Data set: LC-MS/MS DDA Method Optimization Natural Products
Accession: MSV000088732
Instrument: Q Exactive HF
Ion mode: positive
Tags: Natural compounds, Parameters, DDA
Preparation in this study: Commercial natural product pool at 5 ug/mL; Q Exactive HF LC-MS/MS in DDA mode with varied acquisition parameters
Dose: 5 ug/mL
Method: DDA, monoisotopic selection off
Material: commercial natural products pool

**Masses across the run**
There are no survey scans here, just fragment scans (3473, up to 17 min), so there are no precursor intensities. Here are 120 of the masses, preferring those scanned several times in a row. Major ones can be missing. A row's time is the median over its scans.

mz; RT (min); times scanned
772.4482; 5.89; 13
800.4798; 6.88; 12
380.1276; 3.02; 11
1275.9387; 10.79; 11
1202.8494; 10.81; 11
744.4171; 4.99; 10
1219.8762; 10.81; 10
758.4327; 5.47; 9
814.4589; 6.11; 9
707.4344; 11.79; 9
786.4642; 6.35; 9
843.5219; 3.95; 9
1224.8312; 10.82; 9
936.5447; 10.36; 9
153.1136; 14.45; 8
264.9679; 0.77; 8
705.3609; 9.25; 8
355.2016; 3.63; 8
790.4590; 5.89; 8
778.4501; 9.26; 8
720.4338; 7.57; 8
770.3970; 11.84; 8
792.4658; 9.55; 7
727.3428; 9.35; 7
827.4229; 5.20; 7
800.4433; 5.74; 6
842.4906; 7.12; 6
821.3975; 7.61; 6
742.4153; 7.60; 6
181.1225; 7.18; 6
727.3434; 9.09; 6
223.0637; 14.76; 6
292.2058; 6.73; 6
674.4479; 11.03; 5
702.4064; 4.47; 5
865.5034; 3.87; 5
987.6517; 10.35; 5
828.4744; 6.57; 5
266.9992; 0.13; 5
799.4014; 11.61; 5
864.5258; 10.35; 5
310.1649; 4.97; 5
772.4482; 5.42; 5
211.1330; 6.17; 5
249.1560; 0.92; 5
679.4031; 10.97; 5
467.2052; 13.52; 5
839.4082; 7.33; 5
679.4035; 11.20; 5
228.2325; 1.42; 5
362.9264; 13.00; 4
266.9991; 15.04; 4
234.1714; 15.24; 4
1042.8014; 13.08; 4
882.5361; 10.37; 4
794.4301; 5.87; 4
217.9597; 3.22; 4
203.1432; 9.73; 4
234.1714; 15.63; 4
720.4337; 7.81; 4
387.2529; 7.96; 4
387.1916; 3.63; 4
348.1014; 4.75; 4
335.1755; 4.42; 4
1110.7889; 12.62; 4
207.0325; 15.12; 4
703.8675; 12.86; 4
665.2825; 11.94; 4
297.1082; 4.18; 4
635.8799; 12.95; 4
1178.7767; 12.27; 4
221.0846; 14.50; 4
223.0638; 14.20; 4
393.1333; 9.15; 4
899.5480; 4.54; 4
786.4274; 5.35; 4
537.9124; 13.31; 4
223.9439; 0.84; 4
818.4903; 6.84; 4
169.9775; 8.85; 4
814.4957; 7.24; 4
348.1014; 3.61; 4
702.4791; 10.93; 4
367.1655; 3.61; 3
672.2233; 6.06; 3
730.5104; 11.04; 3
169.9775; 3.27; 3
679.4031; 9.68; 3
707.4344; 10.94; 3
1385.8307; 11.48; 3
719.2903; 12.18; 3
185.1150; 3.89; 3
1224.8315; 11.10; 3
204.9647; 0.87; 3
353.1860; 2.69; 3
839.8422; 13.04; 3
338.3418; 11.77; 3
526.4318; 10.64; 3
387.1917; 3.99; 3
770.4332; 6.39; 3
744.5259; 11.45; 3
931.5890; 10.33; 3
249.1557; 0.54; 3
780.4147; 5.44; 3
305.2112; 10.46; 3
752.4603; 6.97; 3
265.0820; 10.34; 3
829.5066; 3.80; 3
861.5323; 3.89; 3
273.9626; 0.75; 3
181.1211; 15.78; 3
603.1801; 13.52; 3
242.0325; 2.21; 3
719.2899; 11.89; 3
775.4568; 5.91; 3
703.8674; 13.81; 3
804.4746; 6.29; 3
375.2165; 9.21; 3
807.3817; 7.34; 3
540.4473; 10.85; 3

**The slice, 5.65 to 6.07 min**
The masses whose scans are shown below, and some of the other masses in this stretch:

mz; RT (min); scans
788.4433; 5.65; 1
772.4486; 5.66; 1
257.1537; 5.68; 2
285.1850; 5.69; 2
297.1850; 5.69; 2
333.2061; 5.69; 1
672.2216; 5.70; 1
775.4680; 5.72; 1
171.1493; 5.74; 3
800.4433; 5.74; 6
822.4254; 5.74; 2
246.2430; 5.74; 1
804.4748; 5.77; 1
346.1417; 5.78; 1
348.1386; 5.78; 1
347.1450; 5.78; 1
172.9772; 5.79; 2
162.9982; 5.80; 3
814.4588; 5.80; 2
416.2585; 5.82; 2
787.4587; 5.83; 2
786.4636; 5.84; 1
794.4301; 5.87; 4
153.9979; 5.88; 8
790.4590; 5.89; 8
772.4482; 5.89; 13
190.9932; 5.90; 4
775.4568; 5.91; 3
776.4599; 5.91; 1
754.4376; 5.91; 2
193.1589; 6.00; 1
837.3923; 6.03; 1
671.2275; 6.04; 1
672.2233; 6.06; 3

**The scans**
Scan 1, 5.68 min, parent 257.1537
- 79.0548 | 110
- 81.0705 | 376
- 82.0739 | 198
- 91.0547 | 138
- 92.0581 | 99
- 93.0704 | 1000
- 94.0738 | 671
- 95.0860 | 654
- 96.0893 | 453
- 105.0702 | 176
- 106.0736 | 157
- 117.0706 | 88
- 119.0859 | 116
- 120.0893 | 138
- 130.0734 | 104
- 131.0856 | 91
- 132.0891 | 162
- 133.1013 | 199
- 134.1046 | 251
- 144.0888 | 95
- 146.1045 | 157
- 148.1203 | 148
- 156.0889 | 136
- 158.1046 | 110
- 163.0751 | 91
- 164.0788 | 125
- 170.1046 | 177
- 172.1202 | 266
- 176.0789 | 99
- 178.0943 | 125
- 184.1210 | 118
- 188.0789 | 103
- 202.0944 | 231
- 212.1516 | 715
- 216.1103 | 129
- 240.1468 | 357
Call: Ion formula C17H21O2+; adduct and structure open. This scan alone may not settle the call. Much of the strong signal is not assigned to this ion.

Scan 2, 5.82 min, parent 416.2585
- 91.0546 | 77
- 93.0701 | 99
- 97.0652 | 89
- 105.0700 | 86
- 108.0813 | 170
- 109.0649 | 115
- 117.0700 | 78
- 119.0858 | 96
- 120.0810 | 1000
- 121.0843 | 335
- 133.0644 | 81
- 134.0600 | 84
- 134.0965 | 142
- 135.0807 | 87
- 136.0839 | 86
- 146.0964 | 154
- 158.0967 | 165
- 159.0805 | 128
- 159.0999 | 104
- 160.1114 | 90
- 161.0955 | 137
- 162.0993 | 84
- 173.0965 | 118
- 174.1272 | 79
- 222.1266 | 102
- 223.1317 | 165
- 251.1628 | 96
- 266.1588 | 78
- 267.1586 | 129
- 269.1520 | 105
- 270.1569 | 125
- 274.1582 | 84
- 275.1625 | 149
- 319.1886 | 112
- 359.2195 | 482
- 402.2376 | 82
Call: Tentatively Metapristone, CC#CC1(O)CCC2C3CCC4=CC(=O)CCC4=C3C(c3ccc(NC)cc3)CC21C (C28H33NO2, [M+H]+). This scan alone may not settle the call.
Structure candidates for C28H33NO2 [M+H]+, most likely first: Metapristone, CC#CC1(O)CCC2C3CCC4=CC(=O)CCC4=C3C(c3ccc(NC)cc3)CC21C (0.56) | none of these (0.44)
Peak formulas, by exact mass: 91.0546 C7H7+ | 93.0701 C7H9+ | 97.0652 C6H9O+ | 105.0700 C8H9+ | 108.0813 C7H10N+ | 109.0649 C7H9O+ | 117.0700 C9H9+ | 119.0858 C9H11+ | 120.0810 C8H10N+ | 133.0644 C9H9O+ | 134.0600 C8H8NO+ | 134.0965 C9H12N+ | 135.0807 C9H11O+ | 146.0964 C10H12N+ | 158.0967 C11H12N+ | 159.0805 C11H11O+ | 160.1114 C11H14N+ | 161.0955 C11H13O+ | 173.0965 C12H13O+ | 174.1272 C12H16N+

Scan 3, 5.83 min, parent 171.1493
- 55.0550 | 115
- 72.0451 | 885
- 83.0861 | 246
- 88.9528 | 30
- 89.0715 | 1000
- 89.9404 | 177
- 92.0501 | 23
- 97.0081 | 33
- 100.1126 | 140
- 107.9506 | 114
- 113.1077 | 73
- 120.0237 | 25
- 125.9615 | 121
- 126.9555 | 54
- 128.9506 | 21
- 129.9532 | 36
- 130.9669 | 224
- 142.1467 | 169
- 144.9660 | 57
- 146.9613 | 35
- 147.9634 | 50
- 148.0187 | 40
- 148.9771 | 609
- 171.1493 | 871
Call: [M+H]+ of C9H18N2O; a weak lead is 3-Cyclohexyl-1,1-dimethylurea, CN(C)C(=O)NC1CCCCC1 or something close to it.
Structure candidates for C9H18N2O [M+H]+, most likely first: 3-Cyclohexyl-1,1-dimethylurea, CN(C)C(=O)NC1CCCCC1 (0.47) | none of these (0.53)
Peak formulas, by exact mass: 55.0550 C4H7+ loss of C5H12N2O | 72.0451 C3H6NO+ loss of C6H13N | 83.0861 C6H11+ loss of C3H8N2O | 89.0715 C3H9N2O+ loss of C6H10 | 100.1126 C6H14N+ loss of C3H5NO | 113.1077 C6H13N2+ loss of C3H6O | 171.1493 C9H19N2O+ (precursor)

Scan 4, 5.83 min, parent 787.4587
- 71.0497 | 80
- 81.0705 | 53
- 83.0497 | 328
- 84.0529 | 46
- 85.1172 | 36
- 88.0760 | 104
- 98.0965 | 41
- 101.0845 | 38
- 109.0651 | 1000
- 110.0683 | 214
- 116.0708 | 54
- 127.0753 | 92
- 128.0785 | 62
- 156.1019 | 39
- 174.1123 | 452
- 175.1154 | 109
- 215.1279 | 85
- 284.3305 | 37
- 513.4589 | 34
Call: Likely formula C39H66N2O14 ([M+H]+, ion C39H67N2O14+).
Peak formulas, by exact mass: 71.0497 C4H7O+ | 81.0705 C6H9+ | 83.0497 C5H7O+ | 88.0760 C4H10NO+ | 98.0965 C6H12N+ | 109.0651 C7H9O+ | 116.0708 C5H10NO2+ | 127.0753 C7H11O2+ | 174.1123 C8H16NO3+ | 215.1279 C11H19O4+

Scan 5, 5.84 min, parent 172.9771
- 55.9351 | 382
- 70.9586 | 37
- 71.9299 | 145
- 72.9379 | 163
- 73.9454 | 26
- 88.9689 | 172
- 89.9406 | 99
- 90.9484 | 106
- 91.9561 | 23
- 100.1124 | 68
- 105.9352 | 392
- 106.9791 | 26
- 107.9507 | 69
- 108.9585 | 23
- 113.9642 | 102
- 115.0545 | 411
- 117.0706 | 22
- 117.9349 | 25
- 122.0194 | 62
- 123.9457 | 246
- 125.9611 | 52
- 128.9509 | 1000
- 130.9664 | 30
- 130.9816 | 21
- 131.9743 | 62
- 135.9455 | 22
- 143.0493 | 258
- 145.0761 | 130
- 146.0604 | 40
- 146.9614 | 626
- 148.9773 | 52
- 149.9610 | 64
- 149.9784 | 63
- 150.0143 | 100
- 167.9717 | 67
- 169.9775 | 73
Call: Reads as inorganic or metal-containing ion.

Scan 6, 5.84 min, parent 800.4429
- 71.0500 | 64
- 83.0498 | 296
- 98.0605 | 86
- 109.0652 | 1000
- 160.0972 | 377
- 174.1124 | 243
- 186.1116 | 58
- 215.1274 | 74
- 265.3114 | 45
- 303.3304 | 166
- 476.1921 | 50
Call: [M+H]+ of C40H65NO15; a weak lead is CCC(=O)OC1CC(=O)OC(C)CC=CC=CC(O)C(C)CC(CC=O)C(OC2OC(C)C(OC3CC(C)(O)C(OC(C)=O)C(C)O3)C(N(C)C)C2O)C1OC or something close to it.
Peak formulas, by exact mass: 71.0500 C4H7O+ | 83.0498 C5H7O+ | 98.0605 C5H8NO+ | 109.0652 C7H9O+ | 160.0972 C7H14NO3+ | 174.1124 C8H16NO3+ | 215.1274 C11H19O4+

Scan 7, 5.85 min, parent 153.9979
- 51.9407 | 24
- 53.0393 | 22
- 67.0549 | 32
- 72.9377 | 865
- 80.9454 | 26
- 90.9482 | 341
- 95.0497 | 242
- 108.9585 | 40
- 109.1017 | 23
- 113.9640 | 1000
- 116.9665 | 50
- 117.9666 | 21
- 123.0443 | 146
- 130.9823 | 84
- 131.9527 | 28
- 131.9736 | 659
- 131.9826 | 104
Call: Reads as inorganic or metal-containing ion.

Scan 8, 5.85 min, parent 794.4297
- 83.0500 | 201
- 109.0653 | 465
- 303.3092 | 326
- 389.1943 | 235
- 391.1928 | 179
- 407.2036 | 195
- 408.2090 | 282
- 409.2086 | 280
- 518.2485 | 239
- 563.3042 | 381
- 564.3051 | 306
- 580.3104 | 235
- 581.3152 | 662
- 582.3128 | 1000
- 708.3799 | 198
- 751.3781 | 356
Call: [M+Na]+ of C39H65NO14; a weak lead is Leucomycin A5, CCCC(=O)OC1C(C)OC(OC2C(C)OC(OC3C(CC=O)CC(C)C(O)C=CC=CCC(C)OC(=O)CC(O)C3OC)C(O)C2N(C)C)CC1(C)O or something close to it. This scan alone may not settle the call.
Structure candidates for C39H65NO14 [M+Na]+, most likely first: Leucomycin A5, CCCC(=O)OC1C(C)OC(OC2C(C)OC(OC3C(CC=O)CC(C)C(O)C=CC=CCC(C)OC(=O)CC(O)C3OC)C(O)C2N(C)C)CC1(C)O (0.31) | CCC(=O)OC1C(C)OC(OC2C(C)OC(OC3C(CC=O)CC(C)C(O)C=CC=CCC(C)OC(=O)CC(O)C3OC)C(O)C2N(C)C)CC1(C)OC (0.06) | CCCC(=O)OC1(C)CC(OC2C(C)OC(OC3C(CC=O)CC(C)C(O)C=CC=CCC(C)OC(=O)CC(O)C3OC)C(O)C2N(C)C)OC(C)C1O (0.05) | CCCC(=O)OC1C(C)OC(OC2C(C)OC(OC3C(CC=O)CC(C)C=CC=CC(O)CC(C)OC(=O)CC(O)C3OC)C(O)C2N(C)C)CC1(C)O (0.04) | COC1C(O)CC(=O)OC(C)CC=CC=CC(O)C(C)CC(CC=O)C1OC1OC(C)C(OC2CC(C)(O)C(OC(=O)C(C)C)C(C)O2)C(N(C)C)C1O (in silico) (0.03) | none of these (0.51)
Peak formulas, by exact mass: 83.0500 C5H7O+ | 109.0653 C7H9O+ | 389.1943 C20H30NaO6+ | 391.1928 C28H25NO+• | 407.2036 C20H32NaO7+ | 408.2090 C29H28O2+• | 409.2086 C18H33O10+ | 518.2485 C26H39NaO9+• | 563.3042 C25H48NaO12+ | 580.3104 C28H47NNaO10+ | 581.3152 C25H50NaO13+ | 582.3128 C26H48NO13+ | 751.3781 C36H58NNaO14+•

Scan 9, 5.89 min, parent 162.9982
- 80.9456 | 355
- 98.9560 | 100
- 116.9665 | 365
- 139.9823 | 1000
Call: Reads as inorganic or metal-containing ion.

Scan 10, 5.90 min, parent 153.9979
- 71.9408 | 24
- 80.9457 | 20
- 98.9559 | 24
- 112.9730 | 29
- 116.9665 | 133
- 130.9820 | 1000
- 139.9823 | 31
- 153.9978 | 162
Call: Reads as inorganic or metal-containing ion.

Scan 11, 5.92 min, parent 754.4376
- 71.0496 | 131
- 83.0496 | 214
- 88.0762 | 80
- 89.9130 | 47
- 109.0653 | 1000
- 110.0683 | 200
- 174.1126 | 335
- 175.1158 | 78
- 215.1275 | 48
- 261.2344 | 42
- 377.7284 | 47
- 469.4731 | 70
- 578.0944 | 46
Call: Comes out with scan 8, and the two masses fit one molecule, C39H65NO14, as [M+Na]+ there and [M+H-H2O]+ here. So this ion is probably C39H64NO13+.
Structure candidates, most likely first: Leucomycin A5, CCCC(=O)OC1C(C)OC(OC2C(C)OC(OC3C(CC=O)CC(C)C(O)C=CC=CCC(C)OC(=O)CC(O)C3OC)C(O)C2N(C)C)CC1(C)O as [M+H-H2O]+ (0.07) | CCCC(=O)OC1C(C)OC(OC2C(C)OC(OC3C(CC=O)CC(C)=CC=CC=CCC(C)OC(=O)CC(O)C3OC)C(O)C2N(C)C)CC1(C)O as [M+H]+ (in silico) (0.05) | none of these (0.88)
Peak formulas, by exact mass: 71.0496 C4H7O+ | 83.0496 C5H7O+ | 88.0762 C4H10NO+ | 109.0653 C7H9O+ | 174.1126 C8H16NO3+ | 215.1275 C11H19O4+

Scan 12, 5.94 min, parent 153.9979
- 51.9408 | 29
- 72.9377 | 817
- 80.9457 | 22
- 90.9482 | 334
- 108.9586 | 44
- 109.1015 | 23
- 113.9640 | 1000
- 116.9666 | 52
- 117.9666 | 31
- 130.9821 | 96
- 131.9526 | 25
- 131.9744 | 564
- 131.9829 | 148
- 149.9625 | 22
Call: Reads as inorganic or metal-containing ion.

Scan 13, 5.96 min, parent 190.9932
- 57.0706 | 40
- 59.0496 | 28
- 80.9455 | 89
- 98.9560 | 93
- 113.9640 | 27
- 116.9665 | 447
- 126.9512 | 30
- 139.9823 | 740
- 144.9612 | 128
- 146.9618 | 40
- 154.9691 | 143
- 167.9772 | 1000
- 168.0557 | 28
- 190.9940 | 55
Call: Reads as inorganic or metal-containing ion.

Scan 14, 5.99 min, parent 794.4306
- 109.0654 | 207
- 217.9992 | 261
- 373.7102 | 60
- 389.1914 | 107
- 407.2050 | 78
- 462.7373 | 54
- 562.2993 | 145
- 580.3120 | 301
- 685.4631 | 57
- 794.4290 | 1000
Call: [M+Na]+ of C39H65NO14; a weak lead is Leucomycin A5, CCCC(=O)OC1C(C)OC(OC2C(C)OC(OC3C(CC=O)CC(C)C(O)C=CC=CCC(C)OC(=O)CC(O)C3OC)C(O)C2N(C)C)CC1(C)O or something close to it.
Structure candidates for C39H65NO14 [M+Na]+, most likely first: Leucomycin A5, CCCC(=O)OC1C(C)OC(OC2C(C)OC(OC3C(CC=O)CC(C)C(O)C=CC=CCC(C)OC(=O)CC(O)C3OC)C(O)C2N(C)C)CC1(C)O (0.38) | CCC(=O)OC1C(C)OC(OC2C(C)OC(OC3C(CC=O)CC(C)C(O)C=CC=CCC(C)OC(=O)CC(O)C3OC)C(O)C2N(C)C)CC1(C)OC (0.07) | CCCC(=O)OC1(C)CC(OC2C(C)OC(OC3C(CC=O)CC(C)C(O)C=CC=CCC(C)OC(=O)CC(O)C3OC)C(O)C2N(C)C)OC(C)C1O (0.06) | CCCC(=O)OC1C(C)OC(OC2C(C)OC(OC3C(CC=O)CC(C)C=CC=CC(O)CC(C)OC(=O)CC(O)C3OC)C(O)C2N(C)C)CC1(C)O (0.05) | COC1C(O)CC(=O)OC(C)CC=CC=CC(O)C(C)CC(CC=O)C1OC1OC(C)C(OC2CC(C)(O)C(OC(=O)C(C)C)C(C)O2)C(N(C)C)C1O (in silico) (0.04) | none of these (0.40)
Peak formulas, by exact mass: 109.0654 C7H9O+ | 389.1914 C29H25O+ | 407.2050 C20H32NaO7+ | 562.2993 C28H45NNaO9+ | 794.4290 C39H65NNaO14+ (precursor)

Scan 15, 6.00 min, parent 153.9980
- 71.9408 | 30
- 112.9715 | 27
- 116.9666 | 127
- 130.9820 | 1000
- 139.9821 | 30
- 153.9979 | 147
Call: Reads as inorganic or metal-containing ion.

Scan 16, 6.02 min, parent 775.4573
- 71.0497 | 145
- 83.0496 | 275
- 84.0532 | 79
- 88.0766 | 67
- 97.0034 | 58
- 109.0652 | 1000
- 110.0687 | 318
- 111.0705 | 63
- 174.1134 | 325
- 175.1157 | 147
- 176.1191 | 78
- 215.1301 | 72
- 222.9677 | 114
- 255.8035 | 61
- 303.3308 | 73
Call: Tentative composition C38H67N2O14+.
Structure candidates for C38H63NO14 [M+NH4]+, most likely first: Leucomycin A7, CCC(=O)OC1C(C)OC(OC2C(C)OC(OC3C(CC=O)CC(C)C(O)C=CC=CCC(C)OC(=O)CC(O)C3OC)C(O)C2N(C)C)CC1(C)O (0.09) | CCCC(=O)OC1C(C)OC(OC2C(C)OC(OC3C(CC=O)CC(C)C(O)C=CC=CCC(C)OC(=O)CC(O)C3O)C(O)C2N(C)C)CC1(C)O (in silico) (0.04) | none of these (0.87)
Peak formulas, by exact mass: 71.0497 C4H7O+ | 83.0496 C5H7O+ | 88.0766 C4H10NO+ | 97.0034 C3HN2O2+ | 109.0652 C7H9O+ | 174.1134 C8H16NO3+

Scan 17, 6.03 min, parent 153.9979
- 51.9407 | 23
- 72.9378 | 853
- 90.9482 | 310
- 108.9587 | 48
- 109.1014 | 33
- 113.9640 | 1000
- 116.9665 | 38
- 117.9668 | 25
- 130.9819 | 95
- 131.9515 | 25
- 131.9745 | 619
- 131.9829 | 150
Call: Reads as inorganic or metal-containing ion.

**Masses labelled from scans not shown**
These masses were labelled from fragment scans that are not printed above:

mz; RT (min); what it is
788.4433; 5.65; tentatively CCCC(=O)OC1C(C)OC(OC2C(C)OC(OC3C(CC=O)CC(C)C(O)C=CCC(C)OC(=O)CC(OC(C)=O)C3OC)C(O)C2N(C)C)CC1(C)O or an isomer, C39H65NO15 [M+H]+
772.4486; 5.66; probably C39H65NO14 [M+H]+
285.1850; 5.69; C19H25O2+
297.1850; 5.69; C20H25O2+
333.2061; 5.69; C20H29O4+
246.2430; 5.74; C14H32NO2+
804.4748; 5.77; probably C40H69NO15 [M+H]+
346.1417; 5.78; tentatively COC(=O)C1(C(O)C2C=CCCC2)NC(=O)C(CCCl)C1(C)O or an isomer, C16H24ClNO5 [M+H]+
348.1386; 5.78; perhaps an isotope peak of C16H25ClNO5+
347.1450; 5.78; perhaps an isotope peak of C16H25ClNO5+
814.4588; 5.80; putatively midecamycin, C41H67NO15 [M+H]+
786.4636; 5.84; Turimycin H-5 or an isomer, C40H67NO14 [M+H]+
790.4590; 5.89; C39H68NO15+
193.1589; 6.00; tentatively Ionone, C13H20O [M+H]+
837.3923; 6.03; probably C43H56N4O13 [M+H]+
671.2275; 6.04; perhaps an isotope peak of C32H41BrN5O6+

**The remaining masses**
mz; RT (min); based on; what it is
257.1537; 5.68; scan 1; probably C17H21O2+ (the spectrum may be mixed)
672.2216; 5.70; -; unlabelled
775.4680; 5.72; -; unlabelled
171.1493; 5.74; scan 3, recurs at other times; tentatively 3-Cyclohexyl-1,1-dimethylurea or an isomer, C9H18N2O [M+H]+ (perhaps background, or a peak's tail)
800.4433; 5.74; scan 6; tentatively CCC(=O)OC1CC(=O)OC(C)CC=CC=CC(O)C(C)CC(CC=O)C(OC2OC(C)C(OC3CC(C)(O)C(OC(C)=O)C(C)O3)C(N(C)C)C2O)C1OC or an isomer, C40H65NO15 [M+H]+
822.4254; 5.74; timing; probably [M+Na]+ of the molecule that gives 800.4433 (C40H65NO15)
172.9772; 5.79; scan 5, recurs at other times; probably an inorganic or metal-containing ion (perhaps background, or a peak's tail)
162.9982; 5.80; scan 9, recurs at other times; probably an inorganic or metal-containing ion (perhaps background, or a peak's tail)
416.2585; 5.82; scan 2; tentatively Metapristone, C28H33NO2 [M+H]+
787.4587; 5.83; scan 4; probably C39H66N2O14 [M+H]+
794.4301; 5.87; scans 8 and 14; tentatively Leucomycin A5 or an isomer, C39H65NO14 [M+Na]+
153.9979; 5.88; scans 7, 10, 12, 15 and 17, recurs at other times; probably an inorganic or metal-containing ion (perhaps background, or a peak's tail)
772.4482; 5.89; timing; probably [M+H]+ of the molecule that gives 794.4301 (tentatively Leucomycin A5 or an isomer)
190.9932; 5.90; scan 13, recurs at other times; probably an inorganic or metal-containing ion (perhaps background, or a peak's tail)
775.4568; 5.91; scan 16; tentatively C38H67N2O14+
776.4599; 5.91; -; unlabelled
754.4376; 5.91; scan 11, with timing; probably [M+H-H2O]+ of the molecule that gives 794.4301 (tentatively Leucomycin A5 or an isomer)
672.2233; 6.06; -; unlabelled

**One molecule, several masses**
- At 5.74 min, 2 masses probably come from one molecule, tentatively CCC(=O)OC1CC(=O)OC(C)CC=CC=CC(O)C(C)CC(CC=O)C(OC2OC(C)C(OC3CC(C)(O)C(OC(C)=O)C(C)O3)C(N(C)C)C2O)C1OC or an isomer (C40H65NO15): 800.4433 [M+H]+ and 822.4254 [M+Na]+.
- At 5.87 min, 3 masses probably come from one molecule, tentatively Leucomycin A5 or an isomer (C39H65NO14): 794.4301 [M+Na]+, 772.4482 [M+H]+ and 754.4376 [M+H-H2O]+.